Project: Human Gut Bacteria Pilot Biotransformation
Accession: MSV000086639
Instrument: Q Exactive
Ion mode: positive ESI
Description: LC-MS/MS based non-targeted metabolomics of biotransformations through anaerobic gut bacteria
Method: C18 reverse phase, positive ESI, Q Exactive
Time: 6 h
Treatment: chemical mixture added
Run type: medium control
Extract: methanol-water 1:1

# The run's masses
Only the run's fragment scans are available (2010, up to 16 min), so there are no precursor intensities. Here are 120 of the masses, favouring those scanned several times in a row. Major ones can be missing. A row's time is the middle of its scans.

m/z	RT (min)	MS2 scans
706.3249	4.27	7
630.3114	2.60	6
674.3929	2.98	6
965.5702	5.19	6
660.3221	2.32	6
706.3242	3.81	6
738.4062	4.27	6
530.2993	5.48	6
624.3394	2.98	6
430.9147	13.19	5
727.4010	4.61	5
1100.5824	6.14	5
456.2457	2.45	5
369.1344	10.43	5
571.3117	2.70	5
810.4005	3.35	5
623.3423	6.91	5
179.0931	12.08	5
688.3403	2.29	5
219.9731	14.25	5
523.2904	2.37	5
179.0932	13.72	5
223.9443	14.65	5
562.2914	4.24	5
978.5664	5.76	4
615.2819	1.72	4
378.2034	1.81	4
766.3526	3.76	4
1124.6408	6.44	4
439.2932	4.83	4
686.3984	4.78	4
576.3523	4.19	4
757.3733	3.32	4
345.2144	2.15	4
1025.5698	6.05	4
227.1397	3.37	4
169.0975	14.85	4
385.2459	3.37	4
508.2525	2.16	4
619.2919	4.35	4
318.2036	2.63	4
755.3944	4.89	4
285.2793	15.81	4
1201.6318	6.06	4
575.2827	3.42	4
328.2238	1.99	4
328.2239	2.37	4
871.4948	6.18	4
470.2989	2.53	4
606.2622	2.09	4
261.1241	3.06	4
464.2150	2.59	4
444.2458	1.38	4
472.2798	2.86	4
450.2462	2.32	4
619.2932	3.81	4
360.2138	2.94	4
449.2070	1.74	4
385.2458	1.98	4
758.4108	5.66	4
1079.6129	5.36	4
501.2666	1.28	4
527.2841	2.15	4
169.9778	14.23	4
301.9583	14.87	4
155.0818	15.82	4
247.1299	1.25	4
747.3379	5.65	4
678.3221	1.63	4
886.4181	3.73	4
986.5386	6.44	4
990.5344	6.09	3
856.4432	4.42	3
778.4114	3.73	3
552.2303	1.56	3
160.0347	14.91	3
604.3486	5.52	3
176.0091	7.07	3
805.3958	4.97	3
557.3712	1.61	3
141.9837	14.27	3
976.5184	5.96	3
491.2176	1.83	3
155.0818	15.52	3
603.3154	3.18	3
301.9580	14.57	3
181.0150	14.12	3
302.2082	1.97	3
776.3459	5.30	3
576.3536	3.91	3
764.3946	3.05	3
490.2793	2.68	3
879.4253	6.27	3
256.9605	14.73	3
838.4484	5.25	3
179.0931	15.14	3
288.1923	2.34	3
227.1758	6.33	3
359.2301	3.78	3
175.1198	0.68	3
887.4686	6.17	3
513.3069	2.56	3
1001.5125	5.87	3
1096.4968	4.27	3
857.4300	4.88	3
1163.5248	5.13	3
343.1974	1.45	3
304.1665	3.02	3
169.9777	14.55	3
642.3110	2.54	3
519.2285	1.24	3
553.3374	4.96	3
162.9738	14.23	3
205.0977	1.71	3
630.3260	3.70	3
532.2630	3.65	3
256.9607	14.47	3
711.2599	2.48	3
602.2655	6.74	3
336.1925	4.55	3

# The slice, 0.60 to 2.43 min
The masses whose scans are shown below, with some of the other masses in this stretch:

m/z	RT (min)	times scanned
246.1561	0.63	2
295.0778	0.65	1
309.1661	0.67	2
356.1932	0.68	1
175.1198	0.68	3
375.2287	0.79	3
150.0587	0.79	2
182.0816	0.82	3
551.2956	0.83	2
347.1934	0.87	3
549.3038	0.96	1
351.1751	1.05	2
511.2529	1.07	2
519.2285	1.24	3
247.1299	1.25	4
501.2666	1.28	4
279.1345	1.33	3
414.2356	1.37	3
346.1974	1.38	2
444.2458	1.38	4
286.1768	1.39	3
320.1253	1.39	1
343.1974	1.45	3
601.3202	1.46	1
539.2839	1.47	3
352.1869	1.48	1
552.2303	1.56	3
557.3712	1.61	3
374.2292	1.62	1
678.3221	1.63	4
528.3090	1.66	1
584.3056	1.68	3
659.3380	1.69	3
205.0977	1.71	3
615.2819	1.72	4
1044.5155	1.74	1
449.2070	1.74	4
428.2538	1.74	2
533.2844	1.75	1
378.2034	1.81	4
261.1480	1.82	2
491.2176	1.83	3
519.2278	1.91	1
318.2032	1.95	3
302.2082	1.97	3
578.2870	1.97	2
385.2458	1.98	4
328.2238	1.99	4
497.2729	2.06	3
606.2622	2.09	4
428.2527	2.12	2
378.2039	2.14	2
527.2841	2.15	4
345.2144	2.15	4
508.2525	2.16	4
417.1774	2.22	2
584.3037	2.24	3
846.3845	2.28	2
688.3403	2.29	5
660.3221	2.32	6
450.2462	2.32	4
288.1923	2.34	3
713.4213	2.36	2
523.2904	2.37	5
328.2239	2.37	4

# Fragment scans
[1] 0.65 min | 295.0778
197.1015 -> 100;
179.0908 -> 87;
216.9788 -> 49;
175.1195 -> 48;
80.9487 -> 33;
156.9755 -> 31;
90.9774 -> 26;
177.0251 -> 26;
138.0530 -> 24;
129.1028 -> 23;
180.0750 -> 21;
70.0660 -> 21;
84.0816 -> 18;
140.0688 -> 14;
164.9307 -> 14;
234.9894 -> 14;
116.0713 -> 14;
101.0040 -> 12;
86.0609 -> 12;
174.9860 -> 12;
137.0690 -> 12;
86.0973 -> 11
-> Losses from the precursor: H3PO4 to 197.1015. Low-mass fragments fit 86.0973 C5H12N+, 86.0609 C4H8NO+, 84.0816 C5H10N+. Often a marker: 84.0816 (lysine or pipecolate immonium); isomers are possible. Formula: undetermined. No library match.

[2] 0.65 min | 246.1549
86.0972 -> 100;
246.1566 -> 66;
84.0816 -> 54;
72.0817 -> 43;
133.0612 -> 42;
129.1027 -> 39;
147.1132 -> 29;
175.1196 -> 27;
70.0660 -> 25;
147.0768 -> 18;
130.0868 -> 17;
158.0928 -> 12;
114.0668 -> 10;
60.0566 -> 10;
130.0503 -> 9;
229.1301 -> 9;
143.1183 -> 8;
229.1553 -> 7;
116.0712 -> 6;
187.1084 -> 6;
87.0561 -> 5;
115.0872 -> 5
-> Low-mass fragments fit 158.0928 C6H12N3O2+, 147.1132 C6H15N2O2+, 147.0768 C5H11N2O3+, 143.1183 C7H15N2O+, 129.1027 C6H13N2O+, 114.0668 C4H8N3O+, 87.0561 C3H7N2O+, 86.0972 C5H12N+, 84.0816 C5H10N+. Often a marker: 86.0972 (leucine or isoleucine immonium), 84.0816 (lysine or pipecolate immonium); isomers are possible. Formula: undetermined. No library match.

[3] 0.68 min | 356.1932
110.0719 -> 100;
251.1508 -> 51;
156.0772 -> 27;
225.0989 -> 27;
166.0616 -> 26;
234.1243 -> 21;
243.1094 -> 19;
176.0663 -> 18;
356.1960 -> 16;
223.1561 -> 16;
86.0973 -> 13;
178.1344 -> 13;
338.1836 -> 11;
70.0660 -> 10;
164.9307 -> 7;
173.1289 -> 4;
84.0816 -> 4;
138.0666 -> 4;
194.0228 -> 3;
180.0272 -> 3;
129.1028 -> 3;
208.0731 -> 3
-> Tentatively CC(C)CC(N)C(=O)NC(Cc1cnc[nH]1)C(=O)NC(CO)C(=O)O or a related isomer (C15H25N5O5, [M+H]+). Likely class: Polypeptides.
Structure candidates for C15H25N5O5 [M+H]+, most likely first:
- CC(C)CC(N)C(=O)NC(Cc1cnc[nH]1)C(=O)NC(CO)C(=O)O (0.24)
- none of these (0.76)
Fragment ions:
- 70.0660 C4H8N+
- 84.0816 C5H10N+
- 86.0973 C5H12N+
- 110.0719 C5H8N3+
- 156.0772 C6H10N3O2+
- 166.0616 C7H8N3O2+
- 173.1289 C8H17N2O2+
- 176.0663 C5H10N3O4+
- 178.1344 C10H16N3+
- 223.1561 C11H19N4O+
- 225.0989 C9H13N4O3+
- 234.1243 C12H16N3O2+
- 243.1094 C9H15N4O4+
- 251.1508 C12H19N4O2+
- 338.1836 C15H24N5O4+ (loss of H2O)
- 356.1960 C15H26N5O5+ (precursor)

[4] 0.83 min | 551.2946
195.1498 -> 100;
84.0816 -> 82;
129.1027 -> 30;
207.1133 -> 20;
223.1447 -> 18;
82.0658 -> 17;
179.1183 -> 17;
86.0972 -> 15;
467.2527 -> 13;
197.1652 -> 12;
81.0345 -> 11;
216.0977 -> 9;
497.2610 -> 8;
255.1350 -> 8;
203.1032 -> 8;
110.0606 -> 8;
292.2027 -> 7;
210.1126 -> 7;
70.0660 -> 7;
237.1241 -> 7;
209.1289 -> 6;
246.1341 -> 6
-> Ion formula probably C23H43N4O11+.
Fragment ions:
- 70.0660 C4H8N+
- 81.0345 C5H5O+
- 82.0658 C5H8N+
- 84.0816 C5H10N+
- 86.0972 C5H12N+
- 110.0606 C6H8NO+
- 129.1027 C6H13N2O+
- 179.1183 C10H15N2O+
- 195.1498 C11H19N2O+
- 197.1652 C11H21N2O+
- 203.1032 C8H15N2O4+
- 207.1133 C11H15N2O2+
- 209.1289 C11H17N2O2+
- 210.1126 C11H16NO3+
- 216.0977 C8H14N3O4+
- 223.1447 C12H19N2O2+
- 237.1241 C12H17N2O3+
- 246.1341 C11H20NO5+
- 255.1350 C12H19N2O4+
- 292.2027 C16H26N3O2+
- 467.2527 C22H35N4O7+
- 497.2610 C23H37N4O8+ (loss of 3 H2O)

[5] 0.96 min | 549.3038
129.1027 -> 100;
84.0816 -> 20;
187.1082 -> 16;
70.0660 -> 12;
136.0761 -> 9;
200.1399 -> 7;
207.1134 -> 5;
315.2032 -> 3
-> Tentatively CC(NC(=O)C1CCCN1C(=O)C(CCCCN)NC(=O)C(C)NC(=O)C(N)Cc1ccc(O)cc1)C(=O)O or a related isomer (C26H40N6O7, [M+H]+). Likely class: Polypeptides.
Fragment ions:
- 70.0660 C4H8N+
- 84.0816 C5H10N+
- 129.1027 C6H13N2O+
- 136.0761 C8H10NO+
- 187.1082 C8H15N2O3+
- 200.1399 C9H18N3O2+
- 207.1134 C11H15N2O2+

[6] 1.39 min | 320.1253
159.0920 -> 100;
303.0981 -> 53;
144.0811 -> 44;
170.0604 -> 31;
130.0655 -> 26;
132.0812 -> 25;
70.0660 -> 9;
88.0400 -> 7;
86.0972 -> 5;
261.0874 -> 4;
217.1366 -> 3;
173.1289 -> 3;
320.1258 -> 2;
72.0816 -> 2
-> Likely Tryptophyl-Aspartate, NC(Cc1c[nH]c2ccccc12)C(=O)NC(CC(=O)O)C(=O)O or a close isomer (C15H17N3O5, [M+H]+). Likely class: Carboxylic acids and derivatives.
Fragment ions:
- 70.0660 C4H8N+
- 86.0972 C5H12N+
- 88.0400 C3H6NO2+
- 130.0655 C9H8N+
- 132.0812 C9H10N+
- 144.0811 C10H10N+
- 159.0920 C10H11N2+
- 170.0604 C11H8NO+
- 303.0981 C15H15N2O5+ (loss of NH3)
- 320.1258 C15H18N3O5+ (precursor)

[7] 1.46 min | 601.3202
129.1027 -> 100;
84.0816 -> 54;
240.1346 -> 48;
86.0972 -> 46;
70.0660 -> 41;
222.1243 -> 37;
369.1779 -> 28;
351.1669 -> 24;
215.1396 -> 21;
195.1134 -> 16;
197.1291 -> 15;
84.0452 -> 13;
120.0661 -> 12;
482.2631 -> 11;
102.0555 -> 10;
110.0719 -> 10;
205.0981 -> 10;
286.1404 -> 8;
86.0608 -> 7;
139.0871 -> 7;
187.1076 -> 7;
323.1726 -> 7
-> C26H45N6O10+; most likely C26H44N6O10 as [M+H]+. No structure assigned. Likely class: Polypeptides.
Structure candidates for C26H44N6O10 [M+H]+, most likely first:
- CCC(C)C(NC(=O)C(CCC(=O)O)NC(=O)C(CCCCN)NC(=O)C1CCC(=O)N1)C(=O)NC(C(=O)O)C(C)O (in silico) (0.12)
- none of these (0.88)
Fragment ions:
- 70.0660 C4H8N+
- 84.0452 C4H6NO+
- 84.0816 C5H10N+
- 86.0608 C4H8NO+
- 86.0972 C5H12N+
- 102.0555 C4H8NO2+
- 110.0719 C5H8N3+
- 120.0661 C4H10NO3+
- 129.1027 C6H13N2O+
- 139.0871 C7H11N2O+
- 187.1076 C8H15N2O3+
- 195.1134 C10H15N2O2+
- 197.1291 C10H17N2O2+
- 205.0981 C11H13N2O2+
- 215.1396 C10H19N2O3+
- 222.1243 C11H16N3O2+
- 240.1346 C11H18N3O3+
- 286.1404 C12H20N3O5+
- 323.1726 C15H23N4O4+
- 482.2631 C22H36N5O7+

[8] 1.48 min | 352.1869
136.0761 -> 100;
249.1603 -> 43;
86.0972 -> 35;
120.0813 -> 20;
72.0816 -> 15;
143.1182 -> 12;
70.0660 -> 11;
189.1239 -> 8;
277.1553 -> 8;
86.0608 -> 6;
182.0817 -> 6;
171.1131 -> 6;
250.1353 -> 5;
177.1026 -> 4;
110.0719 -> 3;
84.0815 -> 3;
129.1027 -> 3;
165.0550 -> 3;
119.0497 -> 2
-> Tentatively Tyr-Leu-Gly, CC(C)CC(NC(=O)C(N)Cc1ccc(O)cc1)C(=O)NCC(=O)O or a related isomer (C17H25N3O5, [M+H]+).
Structure candidates for C17H25N3O5 [M+H]+, most likely first:
- Tyr-Leu-Gly, CC(C)CC(NC(=O)C(N)Cc1ccc(O)cc1)C(=O)NCC(=O)O (0.40)
- Tyr-Ile-Gly, CCC(C)C(NC(=O)C(N)Cc1ccc(O)cc1)C(=O)NCC(=O)O (0.11)
- none of these (0.49)
Fragment ions:
- 70.0660 C4H8N+
- 72.0816 C4H10N+
- 86.0608 C4H8NO+
- 86.0972 C5H12N+
- 120.0813 C8H10N+
- 136.0761 C8H10NO+
- 143.1182 C7H15N2O+
- 171.1131 C8H15N2O2+
- 177.1026 C10H13N2O+
- 182.0817 C9H12NO3+
- 189.1239 C8H17N2O3+
- 249.1603 C14H21N2O2+
- 250.1353 C16H16N3+
- 277.1553 C15H21N2O3+ (loss of C2H5NO2)

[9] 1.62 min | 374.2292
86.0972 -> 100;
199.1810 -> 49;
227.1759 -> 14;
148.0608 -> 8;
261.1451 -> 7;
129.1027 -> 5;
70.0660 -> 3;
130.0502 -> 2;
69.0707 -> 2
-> Tentatively Ile-Ile-Glu, CCC(C)C(N)C(=O)NC(C(=O)NC(CCC(=O)O)C(=O)O)C(C)CC or a related isomer (C17H31N3O6, [M+H]+).
Structure candidates for C17H31N3O6 [M+H]+, most likely first:
- Ile-Ile-Glu, CCC(C)C(N)C(=O)NC(C(=O)NC(CCC(=O)O)C(=O)O)C(C)CC (0.17)
- Leu-Leu-Glu, CC(C)CC(N)C(=O)NC(CC(C)C)C(=O)NC(CCC(=O)O)C(=O)O (0.10)
- Ile-Leu-Glu, CCC(C)C(N)C(=O)NC(CC(C)C)C(=O)NC(CCC(=O)O)C(=O)O (0.07)
- Leu-Ile-Glu, CCC(C)C(NC(=O)C(N)CC(C)C)C(=O)NC(CCC(=O)O)C(=O)O (0.05)
- none of these (0.61)
Fragment ions:
- 86.0972 C5H12N+
- 129.1027 C6H13N2O+
- 148.0608 C5H10NO4+
- 199.1810 C11H23N2O+
- 227.1759 C12H23N2O2+
- 261.1451 C11H21N2O5+

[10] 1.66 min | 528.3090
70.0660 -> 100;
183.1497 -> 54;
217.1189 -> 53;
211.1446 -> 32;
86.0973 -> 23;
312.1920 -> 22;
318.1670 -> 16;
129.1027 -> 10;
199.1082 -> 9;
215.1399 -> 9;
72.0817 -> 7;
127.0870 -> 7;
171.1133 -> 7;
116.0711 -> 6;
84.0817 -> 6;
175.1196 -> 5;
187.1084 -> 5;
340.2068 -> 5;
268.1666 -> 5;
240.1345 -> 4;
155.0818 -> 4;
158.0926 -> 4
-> Low-mass fragments fit 171.1133 C8H15N2O2+, 129.1027 C6H13N2O+, 127.0870 C6H11N2O+, 116.0711 C5H10NO2+, 86.0973 C5H12N+, 84.0817 C5H10N+. Often a marker: 86.0973 (leucine or isoleucine immonium); isomers are possible. Formula: undetermined. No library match.

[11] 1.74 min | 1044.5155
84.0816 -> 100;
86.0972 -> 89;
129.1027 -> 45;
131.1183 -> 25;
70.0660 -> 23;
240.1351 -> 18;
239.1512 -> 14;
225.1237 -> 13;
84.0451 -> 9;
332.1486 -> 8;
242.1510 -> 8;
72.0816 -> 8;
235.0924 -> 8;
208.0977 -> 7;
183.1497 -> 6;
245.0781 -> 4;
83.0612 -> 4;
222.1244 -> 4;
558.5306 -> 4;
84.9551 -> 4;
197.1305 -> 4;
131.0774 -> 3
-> Low-mass fragments fit 131.1183 C6H15N2O+, 129.1027 C6H13N2O+, 86.0972 C5H12N+, 84.0816 C5H10N+, 84.0451 C4H6NO+, 72.0816 C4H10N+. Often a marker: 86.0972 (leucine or isoleucine immonium), 84.0816 (lysine or pipecolate immonium); isomers are possible. Formula: undetermined. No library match.

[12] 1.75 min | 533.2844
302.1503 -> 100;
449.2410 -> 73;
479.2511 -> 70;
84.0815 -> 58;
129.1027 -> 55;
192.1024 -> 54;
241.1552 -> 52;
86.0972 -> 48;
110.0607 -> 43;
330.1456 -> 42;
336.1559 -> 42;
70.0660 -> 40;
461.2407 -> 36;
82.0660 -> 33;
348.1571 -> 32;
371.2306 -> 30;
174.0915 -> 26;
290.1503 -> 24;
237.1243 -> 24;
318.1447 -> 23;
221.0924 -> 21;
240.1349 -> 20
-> Losses from the precursor: C6H10O5 to 371.2306. Low-mass fragments fit 129.1027 C6H13N2O+, 110.0607 C6H8NO+, 86.0972 C5H12N+, 84.0815 C5H10N+. Often a marker: 86.0972 (leucine or isoleucine immonium), 84.0815 (lysine or pipecolate immonium); isomers are possible. Formula: undetermined. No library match.

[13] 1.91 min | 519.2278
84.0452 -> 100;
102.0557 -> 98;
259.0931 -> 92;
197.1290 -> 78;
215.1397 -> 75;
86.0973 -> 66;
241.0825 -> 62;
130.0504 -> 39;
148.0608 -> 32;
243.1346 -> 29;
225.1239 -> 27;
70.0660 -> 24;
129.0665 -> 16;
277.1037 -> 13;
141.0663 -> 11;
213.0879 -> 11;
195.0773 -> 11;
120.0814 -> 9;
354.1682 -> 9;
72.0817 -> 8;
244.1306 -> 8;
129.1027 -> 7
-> Low-mass fragments fit 148.0608 C5H10NO4+, 141.0663 C6H9N2O2+, 130.0504 C5H8NO3+, 129.1027 C6H13N2O+, 129.0665 C5H9N2O2+, 120.0814 C8H10N+, 102.0557 C4H8NO2+, 86.0973 C5H12N+, 84.0452 C4H6NO+. Often a marker: 86.0973 (leucine or isoleucine immonium), 84.0452 (glutamate or glutamine fragment); isomers are possible. Formula: undetermined. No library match.

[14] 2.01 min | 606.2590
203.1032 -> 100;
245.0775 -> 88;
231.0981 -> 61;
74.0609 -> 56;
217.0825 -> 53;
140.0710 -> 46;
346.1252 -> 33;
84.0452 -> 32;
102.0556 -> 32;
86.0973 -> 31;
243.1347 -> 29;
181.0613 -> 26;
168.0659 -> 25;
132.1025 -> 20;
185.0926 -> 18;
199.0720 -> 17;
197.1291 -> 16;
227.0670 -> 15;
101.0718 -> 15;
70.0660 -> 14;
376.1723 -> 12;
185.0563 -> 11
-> Low-mass fragments fit 168.0659 C8H10NO3+, 140.0710 C7H10NO2+, 132.1025 C6H14NO2+, 102.0556 C4H8NO2+, 101.0718 C4H9N2O+, 86.0973 C5H12N+, 84.0452 C4H6NO+, 74.0609 C3H8NO+. Often a marker: 86.0973 (leucine or isoleucine immonium), 84.0452 (glutamate or glutamine fragment); isomers are possible. Formula: undetermined. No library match.

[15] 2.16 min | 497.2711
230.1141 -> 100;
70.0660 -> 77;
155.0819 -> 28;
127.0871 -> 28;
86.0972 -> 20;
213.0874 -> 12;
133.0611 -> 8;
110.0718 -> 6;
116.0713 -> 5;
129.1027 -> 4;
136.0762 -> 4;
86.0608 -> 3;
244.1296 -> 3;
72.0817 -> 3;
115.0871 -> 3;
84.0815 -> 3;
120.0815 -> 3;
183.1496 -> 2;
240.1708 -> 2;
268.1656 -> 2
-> Tentatively CCC(C)C(NC(=O)C1CCCN1C(=O)CN)C(=O)N1CCCC1C(=O)NC(CC(N)=O)C(=O)O or a related isomer (C22H36N6O7, [M+H]+). Likely class: Polypeptides.
Structure candidates for C22H36N6O7 [M+H]+, most likely first:
- CCC(C)C(NC(=O)C1CCCN1C(=O)CN)C(=O)N1CCCC1C(=O)NC(CC(N)=O)C(=O)O (0.20)
- CC(C)CC(NC(=O)C1CCCN1C(=O)CN)C(=O)N1CCCC1C(=O)NC(CC(N)=O)C(=O)O (in silico) (0.06)
- none of these (0.74)
Fragment ions:
- 70.0660 C4H8N+
- 86.0972 C5H12N+
- 110.0718 C5H8N3+
- 116.0713 C5H10NO2+
- 127.0871 C6H11N2O+
- 129.1027 C6H13N2O+
- 133.0611 C4H9N2O3+
- 155.0819 C7H11N2O2+
- 213.0874 C9H13N2O4+
- 230.1141 C9H16N3O4+

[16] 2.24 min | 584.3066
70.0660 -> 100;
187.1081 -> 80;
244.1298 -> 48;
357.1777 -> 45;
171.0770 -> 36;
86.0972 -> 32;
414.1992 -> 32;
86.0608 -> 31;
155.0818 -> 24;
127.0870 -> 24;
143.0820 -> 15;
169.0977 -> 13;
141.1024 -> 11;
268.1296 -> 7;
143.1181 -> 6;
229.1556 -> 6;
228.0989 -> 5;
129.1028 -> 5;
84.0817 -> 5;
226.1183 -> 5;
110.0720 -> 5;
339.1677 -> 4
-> C25H42N7O9+; most likely C25H41N7O9 as [M+H]+. No structure assigned. Likely class: Polypeptides.
Fragment ions:
- 70.0660 C4H8N+
- 84.0817 C5H10N+
- 86.0608 C4H8NO+
- 86.0972 C5H12N+
- 110.0720 C5H8N3+
- 127.0870 C6H11N2O+
- 129.1028 C6H13N2O+
- 141.1024 C7H13N2O+
- 143.0820 C6H11N2O2+
- 143.1181 C7H15N2O+
- 155.0818 C7H11N2O2+
- 169.0977 C8H13N2O2+
- 171.0770 C7H11N2O3+
- 187.1081 C8H15N2O3+
- 228.0989 C9H14N3O4+
- 229.1556 C11H21N2O3+
- 244.1298 C10H18N3O4+
- 268.1296 C12H18N3O4+
- 339.1677 C15H23N4O5+
- 357.1777 C15H25N4O6+
- 414.1992 C17H28N5O7+

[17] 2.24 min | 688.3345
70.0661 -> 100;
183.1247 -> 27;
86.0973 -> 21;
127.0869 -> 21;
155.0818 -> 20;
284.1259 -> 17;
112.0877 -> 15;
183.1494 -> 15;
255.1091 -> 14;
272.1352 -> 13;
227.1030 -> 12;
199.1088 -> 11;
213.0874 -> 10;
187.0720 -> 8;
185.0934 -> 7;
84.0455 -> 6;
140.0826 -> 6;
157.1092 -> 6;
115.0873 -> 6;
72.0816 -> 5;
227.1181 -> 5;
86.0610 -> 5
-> Low-mass fragments fit 157.1092 C6H13N4O+, 155.0818 C7H11N2O2+, 140.0826 C6H10N3O+, 127.0869 C6H11N2O+, 115.0873 C5H11N2O+, 112.0877 C5H10N3+, 86.0973 C5H12N+, 72.0816 C4H10N+. Often a marker: 86.0973 (leucine or isoleucine immonium); isomers are possible. Formula: undetermined. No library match.

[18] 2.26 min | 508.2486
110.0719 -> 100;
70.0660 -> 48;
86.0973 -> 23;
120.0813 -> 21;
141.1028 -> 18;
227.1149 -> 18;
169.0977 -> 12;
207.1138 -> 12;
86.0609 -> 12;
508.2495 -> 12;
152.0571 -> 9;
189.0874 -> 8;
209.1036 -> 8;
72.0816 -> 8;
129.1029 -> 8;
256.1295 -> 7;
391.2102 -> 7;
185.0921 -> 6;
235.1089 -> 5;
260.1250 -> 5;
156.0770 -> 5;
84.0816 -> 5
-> Low-mass fragments fit 169.0977 C8H13N2O2+, 141.1028 C7H13N2O+, 129.1029 C6H13N2O+, 120.0813 C8H10N+, 110.0719 C5H8N3+, 86.0973 C5H12N+, 86.0609 C4H8NO+, 72.0816 C4H10N+. Often a marker: 120.0813 (phenylalanine immonium), 110.0719 (histidine immonium), 86.0973 (leucine or isoleucine immonium); isomers are possible. Formula: undetermined. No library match.

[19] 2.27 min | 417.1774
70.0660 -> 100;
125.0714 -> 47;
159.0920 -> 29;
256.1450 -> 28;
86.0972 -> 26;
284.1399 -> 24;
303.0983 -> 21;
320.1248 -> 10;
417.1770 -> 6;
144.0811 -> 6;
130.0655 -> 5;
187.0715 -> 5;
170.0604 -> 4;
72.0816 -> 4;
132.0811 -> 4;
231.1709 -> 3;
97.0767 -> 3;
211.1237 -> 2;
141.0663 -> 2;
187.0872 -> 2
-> Likely O=C(O)CC(NC(=O)C(Cc1c[nH]c2ccccc12)NC(=O)C1CCCN1)C(=O)O or a close isomer (C20H24N4O6, [M+H]+). Likely class: Peptidomimetics.
Fragment ions:
- 70.0660 C4H8N+
- 72.0816 C4H10N+
- 86.0972 C5H12N+
- 125.0714 C6H9N2O+
- 130.0655 C9H8N+
- 144.0811 C10H10N+
- 159.0920 C10H11N2+
- 170.0604 C11H8NO+
- 187.0715 C7H11N2O4+
- 256.1450 C15H18N3O+
- 284.1399 C16H18N3O2+
- 303.0983 C15H15N2O5+
- 320.1248 C15H18N3O5+ (loss of C5H7NO)
- 417.1770 C20H25N4O6+ (precursor)

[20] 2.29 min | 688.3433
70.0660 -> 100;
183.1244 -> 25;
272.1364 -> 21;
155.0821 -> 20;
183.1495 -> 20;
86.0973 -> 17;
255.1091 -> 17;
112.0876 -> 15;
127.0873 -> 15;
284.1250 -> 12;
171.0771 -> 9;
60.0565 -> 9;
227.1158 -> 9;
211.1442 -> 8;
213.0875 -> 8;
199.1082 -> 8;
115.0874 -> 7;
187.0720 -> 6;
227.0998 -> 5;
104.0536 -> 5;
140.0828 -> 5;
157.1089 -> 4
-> Low-mass fragments fit 171.0771 C7H11N2O3+, 155.0821 C7H11N2O2+, 127.0873 C6H11N2O+, 115.0874 C5H11N2O+, 112.0876 C5H10N3+, 86.0973 C5H12N+. Often a marker: 86.0973 (leucine or isoleucine immonium); isomers are possible. Formula: undetermined. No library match.

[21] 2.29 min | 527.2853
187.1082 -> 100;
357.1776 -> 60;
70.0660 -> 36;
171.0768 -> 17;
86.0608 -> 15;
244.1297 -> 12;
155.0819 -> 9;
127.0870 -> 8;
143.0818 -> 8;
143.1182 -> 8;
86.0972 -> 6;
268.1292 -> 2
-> C23H39N6O8+; most likely C23H38N6O8 as [M+H]+. No structure assigned.
Fragment ions:
- 70.0660 C4H8N+
- 86.0608 C4H8NO+
- 86.0972 C5H12N+
- 127.0870 C6H11N2O+
- 143.0818 C6H11N2O2+
- 143.1182 C7H15N2O+
- 155.0819 C7H11N2O2+
- 171.0768 C7H11N2O3+
- 187.1082 C8H15N2O3+
- 244.1297 C10H18N3O4+
- 357.1776 C15H25N4O6+

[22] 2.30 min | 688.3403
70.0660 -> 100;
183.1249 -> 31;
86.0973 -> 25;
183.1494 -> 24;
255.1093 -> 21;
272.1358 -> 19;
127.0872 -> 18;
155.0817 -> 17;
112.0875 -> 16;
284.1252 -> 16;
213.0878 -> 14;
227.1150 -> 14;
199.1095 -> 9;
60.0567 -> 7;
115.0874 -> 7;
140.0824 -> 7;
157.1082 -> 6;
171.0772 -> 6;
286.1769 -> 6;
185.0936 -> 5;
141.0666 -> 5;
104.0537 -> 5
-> Low-mass fragments fit 171.0772 C7H11N2O3+, 155.0817 C7H11N2O2+, 141.0666 C6H9N2O2+, 140.0824 C6H10N3O+, 127.0872 C6H11N2O+, 115.0874 C5H11N2O+, 112.0875 C5H10N3+, 86.0973 C5H12N+. Often a marker: 86.0973 (leucine or isoleucine immonium); isomers are possible. Formula: undetermined. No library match.

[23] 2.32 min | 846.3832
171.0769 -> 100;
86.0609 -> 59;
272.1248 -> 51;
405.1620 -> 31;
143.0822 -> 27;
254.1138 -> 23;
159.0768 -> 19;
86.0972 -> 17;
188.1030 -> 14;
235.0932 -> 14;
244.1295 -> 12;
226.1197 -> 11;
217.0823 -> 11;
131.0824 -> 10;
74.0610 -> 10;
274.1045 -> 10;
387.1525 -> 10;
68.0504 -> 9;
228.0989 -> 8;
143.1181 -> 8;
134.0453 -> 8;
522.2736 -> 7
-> Ion formula probably C34H56N9O16+.
Fragment ions:
- 68.0504 C4H6N+
- 74.0610 C3H8NO+
- 86.0609 C4H8NO+
- 86.0972 C5H12N+
- 131.0824 C5H11N2O2+
- 134.0453 C4H8NO4+
- 143.0822 C6H11N2O2+
- 143.1181 C7H15N2O+
- 159.0768 C6H11N2O3+
- 171.0769 C7H11N2O3+
- 188.1030 C7H14N3O3+
- 217.0823 C8H13N2O5+
- 226.1197 C10H16N3O3+
- 228.0989 C9H14N3O4+
- 235.0932 C8H15N2O6+
- 244.1295 C10H18N3O4+
- 254.1138 C11H16N3O4+
- 272.1248 C11H18N3O5+
- 274.1045 C10H16N3O6+
- 522.2736 C16H40N7O12+

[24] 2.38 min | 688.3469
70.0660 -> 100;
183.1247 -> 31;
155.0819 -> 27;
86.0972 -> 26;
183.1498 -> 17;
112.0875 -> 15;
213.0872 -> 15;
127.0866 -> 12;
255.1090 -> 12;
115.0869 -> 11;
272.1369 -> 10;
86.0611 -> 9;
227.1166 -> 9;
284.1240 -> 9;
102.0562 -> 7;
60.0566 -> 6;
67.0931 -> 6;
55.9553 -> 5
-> Ion formula probably C28H50N9O9S+. Another ion of the same compound would help confirm this.
Fragment ions:
- 70.0660 C4H8N+
- 86.0611 C4H8NO+
- 86.0972 C5H12N+
- 102.0562 C4H8NO2+
- 112.0875 C5H10N3+
- 115.0869 C5H11N2O+
- 127.0866 C6H11N2O+
- 155.0819 C7H11N2O2+
- 183.1247 C8H15N4O+
- 183.1498 C10H19N2O+
- 213.0872 C9H13N2O4+

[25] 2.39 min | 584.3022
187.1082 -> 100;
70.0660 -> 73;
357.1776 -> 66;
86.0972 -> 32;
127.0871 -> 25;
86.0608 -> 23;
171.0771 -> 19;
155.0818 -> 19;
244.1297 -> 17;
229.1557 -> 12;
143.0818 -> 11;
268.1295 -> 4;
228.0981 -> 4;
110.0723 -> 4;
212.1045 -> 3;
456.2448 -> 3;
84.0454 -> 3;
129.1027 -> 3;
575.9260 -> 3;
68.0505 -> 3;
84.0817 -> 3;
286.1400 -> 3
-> C25H42N7O9+; most likely C25H41N7O9 as [M+H]+. No structure assigned. Likely class: Polypeptides.
Fragment ions:
- 70.0660 C4H8N+
- 86.0608 C4H8NO+
- 86.0972 C5H12N+
- 127.0871 C6H11N2O+
- 143.0818 C6H11N2O2+
- 155.0818 C7H11N2O2+
- 171.0771 C7H11N2O3+
- 187.1082 C8H15N2O3+
- 228.0981 C9H14N3O4+
- 229.1557 C11H21N2O3+
- 244.1297 C10H18N3O4+
- 268.1295 C12H18N3O4+
- 357.1776 C15H25N4O6+

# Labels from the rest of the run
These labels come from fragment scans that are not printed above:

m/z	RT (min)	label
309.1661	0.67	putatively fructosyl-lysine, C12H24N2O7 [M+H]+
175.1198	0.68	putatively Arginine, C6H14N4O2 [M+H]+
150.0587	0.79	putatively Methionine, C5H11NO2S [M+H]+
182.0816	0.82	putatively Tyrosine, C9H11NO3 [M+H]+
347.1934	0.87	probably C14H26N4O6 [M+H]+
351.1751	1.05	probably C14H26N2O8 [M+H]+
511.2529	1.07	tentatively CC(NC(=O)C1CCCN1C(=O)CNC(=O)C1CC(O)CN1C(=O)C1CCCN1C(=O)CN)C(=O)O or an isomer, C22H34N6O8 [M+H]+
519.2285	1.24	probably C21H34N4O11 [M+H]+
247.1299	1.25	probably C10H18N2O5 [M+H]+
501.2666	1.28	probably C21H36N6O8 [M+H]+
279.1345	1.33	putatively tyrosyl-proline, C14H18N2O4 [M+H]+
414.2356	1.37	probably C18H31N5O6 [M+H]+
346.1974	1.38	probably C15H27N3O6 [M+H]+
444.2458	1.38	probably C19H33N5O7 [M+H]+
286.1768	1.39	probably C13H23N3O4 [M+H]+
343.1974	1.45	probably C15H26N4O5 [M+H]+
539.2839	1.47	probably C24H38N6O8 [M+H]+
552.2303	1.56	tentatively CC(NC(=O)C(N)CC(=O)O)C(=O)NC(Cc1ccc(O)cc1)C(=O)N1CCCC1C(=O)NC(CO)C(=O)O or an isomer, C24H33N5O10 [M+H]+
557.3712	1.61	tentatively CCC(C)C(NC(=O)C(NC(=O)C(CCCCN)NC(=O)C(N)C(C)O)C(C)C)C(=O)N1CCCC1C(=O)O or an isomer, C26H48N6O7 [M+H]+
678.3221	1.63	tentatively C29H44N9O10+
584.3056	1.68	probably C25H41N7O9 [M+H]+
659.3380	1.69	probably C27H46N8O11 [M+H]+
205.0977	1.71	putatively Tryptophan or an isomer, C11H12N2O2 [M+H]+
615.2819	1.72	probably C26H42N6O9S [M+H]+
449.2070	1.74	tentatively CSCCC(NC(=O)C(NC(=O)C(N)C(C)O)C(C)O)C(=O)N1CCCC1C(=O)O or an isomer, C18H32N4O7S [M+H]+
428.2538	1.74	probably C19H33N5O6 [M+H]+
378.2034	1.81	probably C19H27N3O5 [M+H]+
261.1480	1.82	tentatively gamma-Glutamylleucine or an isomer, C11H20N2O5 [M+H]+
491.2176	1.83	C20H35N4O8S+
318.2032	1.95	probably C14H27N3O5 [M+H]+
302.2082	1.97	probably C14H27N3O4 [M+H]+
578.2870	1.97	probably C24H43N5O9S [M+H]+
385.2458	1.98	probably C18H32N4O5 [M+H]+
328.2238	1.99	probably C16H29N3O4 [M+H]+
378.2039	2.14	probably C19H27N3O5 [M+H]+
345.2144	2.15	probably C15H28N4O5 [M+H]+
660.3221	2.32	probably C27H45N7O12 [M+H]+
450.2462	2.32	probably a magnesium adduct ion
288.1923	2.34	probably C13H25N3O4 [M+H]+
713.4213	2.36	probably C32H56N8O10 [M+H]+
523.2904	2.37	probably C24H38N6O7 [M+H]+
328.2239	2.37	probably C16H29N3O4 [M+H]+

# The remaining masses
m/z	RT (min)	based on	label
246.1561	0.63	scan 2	not assigned
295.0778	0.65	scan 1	not assigned
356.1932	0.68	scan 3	tentatively CC(C)CC(N)C(=O)NC(Cc1cnc[nH]1)C(=O)NC(CO)C(=O)O or an isomer, C15H25N5O5 [M+H]+
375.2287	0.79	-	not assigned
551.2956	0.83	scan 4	tentatively C23H43N4O11+
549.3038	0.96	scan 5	tentatively CC(NC(=O)C1CCCN1C(=O)C(CCCCN)NC(=O)C(C)NC(=O)C(N)Cc1ccc(O)cc1)C(=O)O or an isomer, C26H40N6O7 [M+H]+
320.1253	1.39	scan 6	likely Tryptophyl-Aspartate or an isomer, C15H17N3O5 [M+H]+
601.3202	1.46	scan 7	probably C26H44N6O10 [M+H]+
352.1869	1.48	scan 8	tentatively Tyr-Leu-Gly or an isomer, C17H25N3O5 [M+H]+
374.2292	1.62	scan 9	tentatively Ile-Ile-Glu or an isomer, C17H31N3O6 [M+H]+
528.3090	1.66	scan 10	not assigned
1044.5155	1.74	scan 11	not assigned
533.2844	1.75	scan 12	not assigned
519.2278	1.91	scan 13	not assigned
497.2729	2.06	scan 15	tentatively CCC(C)C(NC(=O)C1CCCN1C(=O)CN)C(=O)N1CCCC1C(=O)NC(CC(N)=O)C(=O)O or an isomer, C22H36N6O7 [M+H]+
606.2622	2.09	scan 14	not assigned
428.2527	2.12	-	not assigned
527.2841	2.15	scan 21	probably C23H38N6O8 [M+H]+
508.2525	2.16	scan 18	not assigned
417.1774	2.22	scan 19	likely O=C(O)CC(NC(=O)C(Cc1c[nH]c2ccccc12)NC(=O)C1CCCN1)C(=O)O or an isomer, C20H24N4O6 [M+H]+
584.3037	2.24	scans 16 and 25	probably C25H41N7O9 [M+H]+
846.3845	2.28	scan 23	tentatively C34H56N9O16+
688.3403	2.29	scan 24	tentatively C28H50N9O9S+